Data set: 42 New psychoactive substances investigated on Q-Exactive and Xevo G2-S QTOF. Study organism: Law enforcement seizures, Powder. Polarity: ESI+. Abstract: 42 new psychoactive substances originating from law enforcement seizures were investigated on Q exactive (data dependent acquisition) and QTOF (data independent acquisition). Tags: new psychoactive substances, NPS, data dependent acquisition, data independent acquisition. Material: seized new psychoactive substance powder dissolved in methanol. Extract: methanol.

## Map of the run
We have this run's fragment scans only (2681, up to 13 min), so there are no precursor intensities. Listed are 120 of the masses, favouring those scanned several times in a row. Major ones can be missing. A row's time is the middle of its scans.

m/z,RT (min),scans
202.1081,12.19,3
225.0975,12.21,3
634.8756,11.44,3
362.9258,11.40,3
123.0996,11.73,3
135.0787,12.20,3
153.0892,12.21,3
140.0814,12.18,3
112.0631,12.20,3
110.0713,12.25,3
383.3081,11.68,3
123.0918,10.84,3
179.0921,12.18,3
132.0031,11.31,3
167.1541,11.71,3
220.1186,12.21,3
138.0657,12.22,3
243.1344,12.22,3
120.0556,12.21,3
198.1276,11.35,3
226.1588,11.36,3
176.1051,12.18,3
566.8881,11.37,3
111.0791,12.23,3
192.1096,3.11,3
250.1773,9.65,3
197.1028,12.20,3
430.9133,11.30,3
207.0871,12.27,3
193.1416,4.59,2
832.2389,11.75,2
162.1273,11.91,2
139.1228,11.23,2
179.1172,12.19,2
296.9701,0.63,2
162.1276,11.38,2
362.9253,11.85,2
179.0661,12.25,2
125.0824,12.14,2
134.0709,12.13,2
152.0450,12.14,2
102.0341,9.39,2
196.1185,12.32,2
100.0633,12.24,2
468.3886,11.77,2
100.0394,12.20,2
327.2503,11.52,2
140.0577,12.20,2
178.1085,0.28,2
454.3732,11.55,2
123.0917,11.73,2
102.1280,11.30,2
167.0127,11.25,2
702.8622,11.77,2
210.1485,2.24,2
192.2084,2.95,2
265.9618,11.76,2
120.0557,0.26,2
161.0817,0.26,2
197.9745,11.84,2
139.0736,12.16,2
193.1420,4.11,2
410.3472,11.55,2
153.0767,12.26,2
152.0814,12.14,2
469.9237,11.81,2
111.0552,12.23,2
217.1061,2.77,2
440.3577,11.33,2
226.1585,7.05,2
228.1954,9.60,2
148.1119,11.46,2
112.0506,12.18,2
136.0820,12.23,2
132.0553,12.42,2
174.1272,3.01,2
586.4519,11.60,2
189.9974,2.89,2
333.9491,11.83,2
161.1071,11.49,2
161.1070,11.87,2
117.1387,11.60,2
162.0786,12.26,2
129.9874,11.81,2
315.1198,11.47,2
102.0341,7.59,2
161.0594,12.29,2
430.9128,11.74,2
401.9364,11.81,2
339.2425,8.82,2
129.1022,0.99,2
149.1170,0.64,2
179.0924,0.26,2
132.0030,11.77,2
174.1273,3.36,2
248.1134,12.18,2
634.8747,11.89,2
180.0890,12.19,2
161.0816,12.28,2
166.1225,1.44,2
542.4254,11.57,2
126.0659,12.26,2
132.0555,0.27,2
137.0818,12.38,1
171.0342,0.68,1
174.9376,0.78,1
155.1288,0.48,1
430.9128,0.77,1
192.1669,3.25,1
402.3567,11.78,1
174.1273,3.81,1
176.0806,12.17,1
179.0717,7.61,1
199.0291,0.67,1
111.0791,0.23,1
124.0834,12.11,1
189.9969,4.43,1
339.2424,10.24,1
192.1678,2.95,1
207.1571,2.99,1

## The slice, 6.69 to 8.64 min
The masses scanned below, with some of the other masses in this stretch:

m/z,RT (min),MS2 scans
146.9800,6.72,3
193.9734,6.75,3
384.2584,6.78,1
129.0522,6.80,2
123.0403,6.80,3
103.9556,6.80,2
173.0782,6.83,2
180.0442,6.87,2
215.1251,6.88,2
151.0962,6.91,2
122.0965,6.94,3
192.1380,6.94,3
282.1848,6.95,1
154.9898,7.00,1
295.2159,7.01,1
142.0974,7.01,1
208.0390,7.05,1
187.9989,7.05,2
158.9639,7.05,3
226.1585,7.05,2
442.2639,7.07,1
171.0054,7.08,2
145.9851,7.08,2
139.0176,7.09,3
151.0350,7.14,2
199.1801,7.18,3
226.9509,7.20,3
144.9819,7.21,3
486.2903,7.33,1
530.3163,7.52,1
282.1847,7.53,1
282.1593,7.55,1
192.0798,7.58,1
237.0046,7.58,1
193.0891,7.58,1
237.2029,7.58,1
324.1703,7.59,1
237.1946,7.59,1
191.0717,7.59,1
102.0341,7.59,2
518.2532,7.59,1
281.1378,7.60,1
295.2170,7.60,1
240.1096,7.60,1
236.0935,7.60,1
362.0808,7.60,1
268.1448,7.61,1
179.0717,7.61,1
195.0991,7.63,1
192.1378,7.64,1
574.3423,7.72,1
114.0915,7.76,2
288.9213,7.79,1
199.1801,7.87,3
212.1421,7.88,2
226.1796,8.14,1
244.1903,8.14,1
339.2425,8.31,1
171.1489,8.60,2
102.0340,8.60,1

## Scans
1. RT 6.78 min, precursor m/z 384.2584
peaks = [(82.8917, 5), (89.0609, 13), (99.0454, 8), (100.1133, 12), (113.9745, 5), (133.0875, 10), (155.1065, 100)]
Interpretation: Tentative formulas, best first: C17H38NO8+ 0.50. Under C17H38NO8+: fragment formulas: 155.1065 C9H15O2+, 133.0875 C6H13O3+, 99.0454 C5H7O2+, 89.0609 C4H9O2+. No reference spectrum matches.

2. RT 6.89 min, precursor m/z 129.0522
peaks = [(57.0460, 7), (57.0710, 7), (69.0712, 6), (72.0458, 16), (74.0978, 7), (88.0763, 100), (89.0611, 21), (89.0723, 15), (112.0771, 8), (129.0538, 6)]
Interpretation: Low-mass fragments fit 89.0611 C4H9O2+, 57.0710 C4H9+. Possible markers: 89.0611 (polyethylene glycol unit). No formula scored well. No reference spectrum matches.

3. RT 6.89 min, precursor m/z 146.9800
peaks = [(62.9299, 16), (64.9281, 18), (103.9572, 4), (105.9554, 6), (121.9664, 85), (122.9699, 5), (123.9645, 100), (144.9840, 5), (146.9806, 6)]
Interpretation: Likely inorganic or metal-containing ion. Estimated probability 0.80.

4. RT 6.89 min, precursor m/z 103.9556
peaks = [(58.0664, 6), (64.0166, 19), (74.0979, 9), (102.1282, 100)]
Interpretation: No formula scored well. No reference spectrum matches.

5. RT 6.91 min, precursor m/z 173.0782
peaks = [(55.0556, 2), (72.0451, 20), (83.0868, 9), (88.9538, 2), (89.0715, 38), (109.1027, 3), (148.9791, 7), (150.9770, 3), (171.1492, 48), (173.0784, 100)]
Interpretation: Ion formula C6H14NaO4+; adduct and structure open. This ion alone may not settle the call.

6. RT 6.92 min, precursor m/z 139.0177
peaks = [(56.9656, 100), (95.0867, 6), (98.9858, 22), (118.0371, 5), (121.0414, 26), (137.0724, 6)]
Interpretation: Reads as calcium adduct ion (CaC4H7N2O+). A better scan would help confirm this. Estimated probability 0.90.

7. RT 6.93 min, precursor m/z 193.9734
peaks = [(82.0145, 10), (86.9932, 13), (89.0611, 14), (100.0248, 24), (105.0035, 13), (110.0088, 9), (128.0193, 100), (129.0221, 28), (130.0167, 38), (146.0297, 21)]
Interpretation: No formula scored well. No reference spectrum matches.

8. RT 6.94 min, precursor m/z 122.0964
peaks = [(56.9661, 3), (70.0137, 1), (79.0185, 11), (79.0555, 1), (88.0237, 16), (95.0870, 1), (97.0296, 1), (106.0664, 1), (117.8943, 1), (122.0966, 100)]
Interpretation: Ion formula C8H12N+; adduct and structure open. A better scan would help confirm this.

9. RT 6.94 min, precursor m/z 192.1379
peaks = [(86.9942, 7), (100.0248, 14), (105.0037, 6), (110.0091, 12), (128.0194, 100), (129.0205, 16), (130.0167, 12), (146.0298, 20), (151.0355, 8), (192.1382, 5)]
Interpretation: Ion formula probably C12H18NO+. A better scan would help confirm this. Some main peaks are unassigned, so the spectrum may be mixed.

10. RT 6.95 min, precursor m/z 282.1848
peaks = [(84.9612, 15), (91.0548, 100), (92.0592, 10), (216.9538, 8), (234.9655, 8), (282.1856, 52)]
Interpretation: Low-mass fragments fit 91.0548 C7H7+. Possible markers: 91.0548 (benzyl or tropylium). Tentative formulas, best first: C19H24NO+ 0.92. If right, neutral C19H23NO, [M+H]+. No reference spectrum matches.

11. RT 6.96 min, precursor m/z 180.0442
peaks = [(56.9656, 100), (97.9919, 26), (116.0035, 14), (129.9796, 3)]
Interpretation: Reads as calcium adduct ion (CaC6H10N3O+). Estimated probability 0.62.

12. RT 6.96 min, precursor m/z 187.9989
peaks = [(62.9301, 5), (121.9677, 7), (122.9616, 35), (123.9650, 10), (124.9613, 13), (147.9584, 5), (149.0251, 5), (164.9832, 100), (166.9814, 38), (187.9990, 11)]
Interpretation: Likely inorganic or metal-containing ion. Estimated probability 0.80.

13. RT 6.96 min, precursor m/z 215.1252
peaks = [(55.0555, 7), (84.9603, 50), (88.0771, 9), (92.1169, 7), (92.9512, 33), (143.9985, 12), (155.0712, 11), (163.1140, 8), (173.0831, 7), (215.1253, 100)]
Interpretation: No formula scored well. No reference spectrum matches.

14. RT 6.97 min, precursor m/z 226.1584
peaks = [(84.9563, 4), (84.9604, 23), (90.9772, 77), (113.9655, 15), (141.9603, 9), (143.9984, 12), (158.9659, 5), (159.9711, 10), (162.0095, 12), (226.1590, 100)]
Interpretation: Ion formula probably C14H21NNa+. This ion alone may not settle the call. Some main peaks are unassigned, so the spectrum may be mixed.

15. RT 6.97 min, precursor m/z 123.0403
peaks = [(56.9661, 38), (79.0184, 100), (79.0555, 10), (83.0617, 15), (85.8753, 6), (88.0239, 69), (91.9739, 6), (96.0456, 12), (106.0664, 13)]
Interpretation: No formula scored well. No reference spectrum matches.

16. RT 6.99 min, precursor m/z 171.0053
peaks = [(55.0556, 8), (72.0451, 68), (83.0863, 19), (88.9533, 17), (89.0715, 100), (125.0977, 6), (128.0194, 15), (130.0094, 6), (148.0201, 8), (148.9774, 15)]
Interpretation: No formula scored well. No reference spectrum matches.

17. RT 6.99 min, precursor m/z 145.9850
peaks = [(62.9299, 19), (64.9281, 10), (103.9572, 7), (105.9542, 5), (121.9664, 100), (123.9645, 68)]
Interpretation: Likely inorganic or metal-containing ion. Estimated probability 0.80.

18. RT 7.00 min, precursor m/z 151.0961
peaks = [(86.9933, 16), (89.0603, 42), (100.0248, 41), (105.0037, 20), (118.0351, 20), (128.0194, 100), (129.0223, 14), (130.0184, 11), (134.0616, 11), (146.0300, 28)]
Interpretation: Ion formula C6H15O4+; adduct and structure open. Some main peaks are unassigned, so the spectrum may be mixed.

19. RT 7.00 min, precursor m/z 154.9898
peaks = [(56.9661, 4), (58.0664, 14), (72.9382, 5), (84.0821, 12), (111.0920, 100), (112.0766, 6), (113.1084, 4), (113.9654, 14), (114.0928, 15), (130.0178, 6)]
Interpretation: No formula scored well. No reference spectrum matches.

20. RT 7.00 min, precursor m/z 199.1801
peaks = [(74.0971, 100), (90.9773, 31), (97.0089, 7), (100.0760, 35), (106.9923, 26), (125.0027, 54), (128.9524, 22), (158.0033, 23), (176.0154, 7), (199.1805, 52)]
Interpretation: Likely formula C11H22N2O ([M+H]+, ion C11H23N2O+).

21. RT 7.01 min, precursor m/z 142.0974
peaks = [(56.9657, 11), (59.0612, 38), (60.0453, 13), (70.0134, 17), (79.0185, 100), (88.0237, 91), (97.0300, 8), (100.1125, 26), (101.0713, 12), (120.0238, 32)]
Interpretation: Likely formula C6H11N3O ([M+H]+, ion C6H12N3O+). Some main peaks are unassigned, so the spectrum may be mixed.

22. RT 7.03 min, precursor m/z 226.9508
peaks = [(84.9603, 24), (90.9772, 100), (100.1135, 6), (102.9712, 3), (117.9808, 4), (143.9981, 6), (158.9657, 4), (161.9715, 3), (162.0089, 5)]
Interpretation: Likely salt cluster ion. Estimated probability 0.80.

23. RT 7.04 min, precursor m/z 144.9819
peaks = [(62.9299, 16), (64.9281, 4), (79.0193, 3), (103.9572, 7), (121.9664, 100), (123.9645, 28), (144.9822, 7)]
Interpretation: Likely inorganic or metal-containing ion. Estimated probability 0.80.

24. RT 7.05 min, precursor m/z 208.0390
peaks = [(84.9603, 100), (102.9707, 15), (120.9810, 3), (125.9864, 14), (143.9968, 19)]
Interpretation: Reads as calcium adduct ion (CaC7H10N3O2+). Estimated probability 0.80.

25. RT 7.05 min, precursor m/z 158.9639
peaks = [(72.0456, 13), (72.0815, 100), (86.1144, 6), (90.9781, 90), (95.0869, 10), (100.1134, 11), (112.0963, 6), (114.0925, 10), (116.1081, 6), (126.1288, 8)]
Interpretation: No formula scored well. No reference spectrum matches.

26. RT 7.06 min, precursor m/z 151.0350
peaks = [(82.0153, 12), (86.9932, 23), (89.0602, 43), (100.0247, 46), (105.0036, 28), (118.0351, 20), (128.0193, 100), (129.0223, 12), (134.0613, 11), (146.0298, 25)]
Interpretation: Reads as magnesium adduct ion (MgC5H7N2O2+). Estimated probability 0.79.

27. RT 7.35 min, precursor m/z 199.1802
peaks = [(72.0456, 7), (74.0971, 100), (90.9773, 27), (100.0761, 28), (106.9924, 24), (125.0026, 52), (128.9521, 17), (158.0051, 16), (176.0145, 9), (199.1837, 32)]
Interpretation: Likely formula C11H22N2O ([M+H]+, ion C11H23N2O+).

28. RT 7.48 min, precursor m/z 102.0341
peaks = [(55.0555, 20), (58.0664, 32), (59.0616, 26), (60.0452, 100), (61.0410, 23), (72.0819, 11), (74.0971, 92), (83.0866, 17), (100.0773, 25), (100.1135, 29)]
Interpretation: No formula scored well. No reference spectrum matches.

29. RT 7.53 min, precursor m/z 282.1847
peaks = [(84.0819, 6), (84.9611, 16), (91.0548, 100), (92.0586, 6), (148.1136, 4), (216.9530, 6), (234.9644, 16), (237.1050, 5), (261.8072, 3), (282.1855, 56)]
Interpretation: Tentative formulas, best first: C19H24NO+ 0.84. If right, neutral C19H23NO, [M+H]+. Under C19H24NO+: assigned ions: 91.0548 C7H7+, 84.0819 C5H10N+. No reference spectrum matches.

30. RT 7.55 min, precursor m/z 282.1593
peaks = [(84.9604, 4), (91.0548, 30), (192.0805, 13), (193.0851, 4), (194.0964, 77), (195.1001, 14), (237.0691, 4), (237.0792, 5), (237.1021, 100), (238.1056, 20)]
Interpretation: Likely formula C17H19N3O ([M+H]+, ion C17H20N3O+). Estimated probability 0.98.
Peaks: 91.0548 C7H7+ (C10H13N3O lost); 192.0805 C14H10N+ (C3H10N2O lost); 194.0964 C14H12N+ (C3H8N2O lost); 237.1021 C15H13N2O+ (C2H7N lost)
Candidates for C17H19N3O [M+H]+, with the chance of each: CN(C)C1Cc2ccccc2N(C(N)=O)c2ccccc21 (in silico) (0.14); not listed (0.86)

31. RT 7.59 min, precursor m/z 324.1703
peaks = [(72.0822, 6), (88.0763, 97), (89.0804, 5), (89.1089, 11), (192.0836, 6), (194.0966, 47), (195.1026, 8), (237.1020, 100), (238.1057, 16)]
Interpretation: Likely formula C19H21N3O2 ([M+H]+, ion C19H22N3O2+). Estimated probability 0.82.
Peaks: 72.0822 C4H10N+; 88.0763 C4H10NO+; 89.1089 C4H13N2+; 194.0966 C14H12N+ (C5H10N2O2 lost); 237.1020 C15H13N2O+ (C4H9NO lost)

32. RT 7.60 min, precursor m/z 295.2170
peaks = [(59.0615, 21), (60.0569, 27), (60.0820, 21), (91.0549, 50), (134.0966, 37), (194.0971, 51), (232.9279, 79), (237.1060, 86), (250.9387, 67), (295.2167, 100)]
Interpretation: Low-mass fragments fit 91.0549 C7H7+, 60.0820 C3H10N+, 59.0615 C2H7N2+. Possible markers: 91.0549 (benzyl or tropylium). No formula scored well. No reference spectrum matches.

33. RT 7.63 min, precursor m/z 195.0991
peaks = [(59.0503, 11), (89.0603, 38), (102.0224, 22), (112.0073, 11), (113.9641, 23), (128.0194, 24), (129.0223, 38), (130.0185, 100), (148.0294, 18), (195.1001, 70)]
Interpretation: Ion formula probably C9H16NaO3+. This ion alone may not settle the call.

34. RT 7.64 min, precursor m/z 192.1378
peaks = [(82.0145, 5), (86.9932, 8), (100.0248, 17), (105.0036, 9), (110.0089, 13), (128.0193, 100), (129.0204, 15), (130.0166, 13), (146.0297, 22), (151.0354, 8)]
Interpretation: Ion formula probably C12H18NO+. A better scan would help confirm this. Some main peaks are unassigned, so the spectrum may be mixed.

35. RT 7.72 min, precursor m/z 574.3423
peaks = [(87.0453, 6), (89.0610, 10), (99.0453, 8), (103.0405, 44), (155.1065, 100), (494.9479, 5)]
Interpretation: Likely formula C25H48O13 ([M+NH4]+, ion C25H52NO13+). Estimated probability 0.96. Class: Carboxylic acids and derivatives.
Peaks: 87.0453 C4H7O2+; 89.0610 C4H9O2+; 99.0453 C5H7O2+; 103.0405 C4H7O3+; 155.1065 C9H15O2+

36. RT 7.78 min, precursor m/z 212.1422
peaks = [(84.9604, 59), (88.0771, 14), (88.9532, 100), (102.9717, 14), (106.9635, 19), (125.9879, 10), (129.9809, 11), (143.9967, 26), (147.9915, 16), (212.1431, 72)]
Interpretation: Ion formula probably C13H19NNa+. This ion alone may not settle the call. Some main peaks are unassigned, so the spectrum may be mixed.

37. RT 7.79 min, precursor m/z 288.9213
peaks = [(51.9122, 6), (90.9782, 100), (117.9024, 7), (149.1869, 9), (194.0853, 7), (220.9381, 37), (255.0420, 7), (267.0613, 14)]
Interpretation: Likely inorganic or metal-containing ion. Estimated probability 0.80.

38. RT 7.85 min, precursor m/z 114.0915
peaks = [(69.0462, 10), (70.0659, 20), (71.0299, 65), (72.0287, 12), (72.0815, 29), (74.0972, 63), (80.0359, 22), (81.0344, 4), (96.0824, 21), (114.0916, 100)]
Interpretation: Likely formula C6H11NO ([M+H]+, ion C6H12NO+). Estimated probability 0.98.
Peaks: 70.0659 C4H8N+ (C2H4O lost); 72.0815 C4H10N+ (C2H2O lost); 96.0824 C6H10N+ (H2O lost); 114.0916 precursor
Candidates for C6H11NO [M+H]+, with the chance of each: Caprolactam, OC1=NCCCCC1 (0.39); azepan-4-one, O=C1CCCNCC1 (0.03); 2-Acetylpyrrolidine, CC(=O)C1CCCN1 (0.03); not listed (0.55)

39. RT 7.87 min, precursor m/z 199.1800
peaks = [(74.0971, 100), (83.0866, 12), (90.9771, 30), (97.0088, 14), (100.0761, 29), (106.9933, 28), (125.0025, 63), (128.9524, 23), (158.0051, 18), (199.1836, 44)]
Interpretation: Likely formula C11H22N2O ([M+H]+, ion C11H23N2O+).

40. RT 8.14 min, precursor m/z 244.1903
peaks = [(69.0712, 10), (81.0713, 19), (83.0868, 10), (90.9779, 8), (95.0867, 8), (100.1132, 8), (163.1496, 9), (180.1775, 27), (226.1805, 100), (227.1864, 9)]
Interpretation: Likely formula C13H25NO3 ([M+H]+, ion C13H26NO3+). Estimated probability 0.94. Class: Fatty Acyls.
Peaks: 69.0712 C5H9+ (C8H17NO3 lost); 81.0713 C6H9+ (C7H17NO3 lost); 83.0868 C6H11+ (C7H15NO3 lost); 95.0867 C7H11+ (C6H15NO3 lost); 100.1132 C6H14N+ (C7H12O3 lost); 163.1496 C12H19+; 226.1805 C13H24NO2+ (H2O lost)
Candidates for C13H25NO3 [M+H]+, with the chance of each: 13-amino-13-oxotridecanoic acid, NC(=O)CCCCCCCCCCCC(=O)O (in silico) (0.21); not listed (0.79)

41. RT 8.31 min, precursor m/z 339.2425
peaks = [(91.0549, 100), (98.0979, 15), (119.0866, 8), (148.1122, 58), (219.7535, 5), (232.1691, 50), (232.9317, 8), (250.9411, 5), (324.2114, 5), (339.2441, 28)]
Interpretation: Likely formula C22H30N2O ([M+H]+, ion C22H31N2O+). Estimated probability 0.80.
Peaks: 91.0549 C7H7+; 98.0979 C6H12N+; 119.0866 C9H11+; 148.1122 C10H14N+ (C12H17NO lost); 232.1691 C15H22NO+ (C7H9N lost); 339.2441 precursor

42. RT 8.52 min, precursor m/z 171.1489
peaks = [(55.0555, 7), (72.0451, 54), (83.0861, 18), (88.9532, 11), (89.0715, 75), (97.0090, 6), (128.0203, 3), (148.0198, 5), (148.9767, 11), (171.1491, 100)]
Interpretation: Likely formula C9H18N2O ([M+H]+, ion C9H19N2O+). Estimated probability 0.87.
Peaks: 55.0555 C4H7+ (C5H12N2O lost); 72.0451 C3H6NO+ (C6H13N lost); 83.0861 C6H11+ (C3H8N2O lost); 89.0715 C3H9N2O+ (C6H10 lost); 171.1491 precursor
Candidates for C9H18N2O [M+H]+, with the chance of each: 3-Cyclohexyl-1,1-dimethylurea, CN(C)C(=O)NC1CCCCC1 (0.27); not listed (0.73)

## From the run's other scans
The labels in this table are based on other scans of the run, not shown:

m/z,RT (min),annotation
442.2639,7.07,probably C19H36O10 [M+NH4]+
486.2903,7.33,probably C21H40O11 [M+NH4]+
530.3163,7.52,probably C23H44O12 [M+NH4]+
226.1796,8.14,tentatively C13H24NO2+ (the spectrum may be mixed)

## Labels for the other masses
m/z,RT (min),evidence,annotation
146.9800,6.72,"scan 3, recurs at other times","probably an inorganic or metal-containing ion (perhaps background, or a peak's tail)"
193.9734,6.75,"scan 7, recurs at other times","unknown (perhaps background, or a peak's tail)"
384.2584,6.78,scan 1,unknown
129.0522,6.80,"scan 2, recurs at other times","unknown (perhaps background, or a peak's tail)"
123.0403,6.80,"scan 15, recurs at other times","unknown (perhaps background, or a peak's tail)"
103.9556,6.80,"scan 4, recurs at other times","unknown (perhaps background, or a peak's tail)"
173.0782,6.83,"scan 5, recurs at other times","probably C6H14NaO4+ (perhaps background, or a peak's tail)"
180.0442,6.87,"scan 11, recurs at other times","probably a calcium adduct ion (perhaps background, or a peak's tail)"
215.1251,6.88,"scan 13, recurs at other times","unknown (perhaps background, or a peak's tail)"
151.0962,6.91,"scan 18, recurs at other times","probably C6H15O4+ (the spectrum may be mixed) (perhaps background, or a peak's tail)"
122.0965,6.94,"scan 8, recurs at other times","probably C8H12N+ (perhaps background, or a peak's tail)"
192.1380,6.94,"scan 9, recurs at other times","tentatively C12H18NO+ (the spectrum may be mixed) (perhaps background, or a peak's tail)"
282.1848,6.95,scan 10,unknown
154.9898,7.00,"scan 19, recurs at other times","unknown (perhaps background, or a peak's tail)"
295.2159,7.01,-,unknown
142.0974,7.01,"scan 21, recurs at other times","probably C6H11N3O [M+H]+ (the spectrum may be mixed) (perhaps background, or a peak's tail)"
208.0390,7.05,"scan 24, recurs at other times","probably a calcium adduct ion (perhaps background, or a peak's tail)"
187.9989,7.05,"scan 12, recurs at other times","probably an inorganic or metal-containing ion (perhaps background, or a peak's tail)"
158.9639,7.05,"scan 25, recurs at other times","unknown (perhaps background, or a peak's tail)"
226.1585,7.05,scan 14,tentatively C14H21NNa+ (the spectrum may be mixed)
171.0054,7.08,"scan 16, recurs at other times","unknown (perhaps background, or a peak's tail)"
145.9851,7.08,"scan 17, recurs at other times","probably an inorganic or metal-containing ion (perhaps background, or a peak's tail)"
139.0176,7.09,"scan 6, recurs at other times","probably a calcium adduct ion (perhaps background, or a peak's tail)"
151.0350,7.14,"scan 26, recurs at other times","probably a magnesium adduct ion (perhaps background, or a peak's tail)"
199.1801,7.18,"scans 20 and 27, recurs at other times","probably C11H22N2O [M+H]+ (perhaps background, or a peak's tail)"
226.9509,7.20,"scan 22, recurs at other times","probably a salt cluster ion (perhaps background, or a peak's tail)"
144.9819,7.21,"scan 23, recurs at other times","probably an inorganic or metal-containing ion (perhaps background, or a peak's tail)"
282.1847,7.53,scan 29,unknown
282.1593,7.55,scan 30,probably C17H19N3O [M+H]+
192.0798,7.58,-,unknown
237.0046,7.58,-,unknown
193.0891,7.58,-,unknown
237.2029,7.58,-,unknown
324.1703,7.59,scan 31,probably C19H21N3O2 [M+H]+
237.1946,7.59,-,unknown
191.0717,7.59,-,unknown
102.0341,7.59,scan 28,unknown
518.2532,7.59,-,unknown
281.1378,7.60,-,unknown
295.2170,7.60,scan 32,unknown
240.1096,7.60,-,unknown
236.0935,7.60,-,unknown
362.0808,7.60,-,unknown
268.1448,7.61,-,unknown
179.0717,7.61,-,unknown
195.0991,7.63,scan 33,tentatively C9H16NaO3+
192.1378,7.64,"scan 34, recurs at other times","tentatively C12H18NO+ (the spectrum may be mixed) (perhaps background, or a peak's tail)"
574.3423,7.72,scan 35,probably C25H48O13 [M+NH4]+
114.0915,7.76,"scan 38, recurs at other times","probably C6H11NO [M+H]+ (perhaps background, or a peak's tail)"
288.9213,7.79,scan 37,probably an inorganic or metal-containing ion
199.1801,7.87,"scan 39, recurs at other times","probably C11H22N2O [M+H]+ (perhaps background, or a peak's tail)"
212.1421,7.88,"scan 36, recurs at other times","tentatively C13H19NNa+ (the spectrum may be mixed) (perhaps background, or a peak's tail)"
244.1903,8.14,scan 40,probably C13H25NO3 [M+H]+
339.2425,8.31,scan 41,probably C22H30N2O [M+H]+
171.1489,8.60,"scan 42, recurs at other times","probably C9H18N2O [M+H]+ (perhaps background, or a peak's tail)"
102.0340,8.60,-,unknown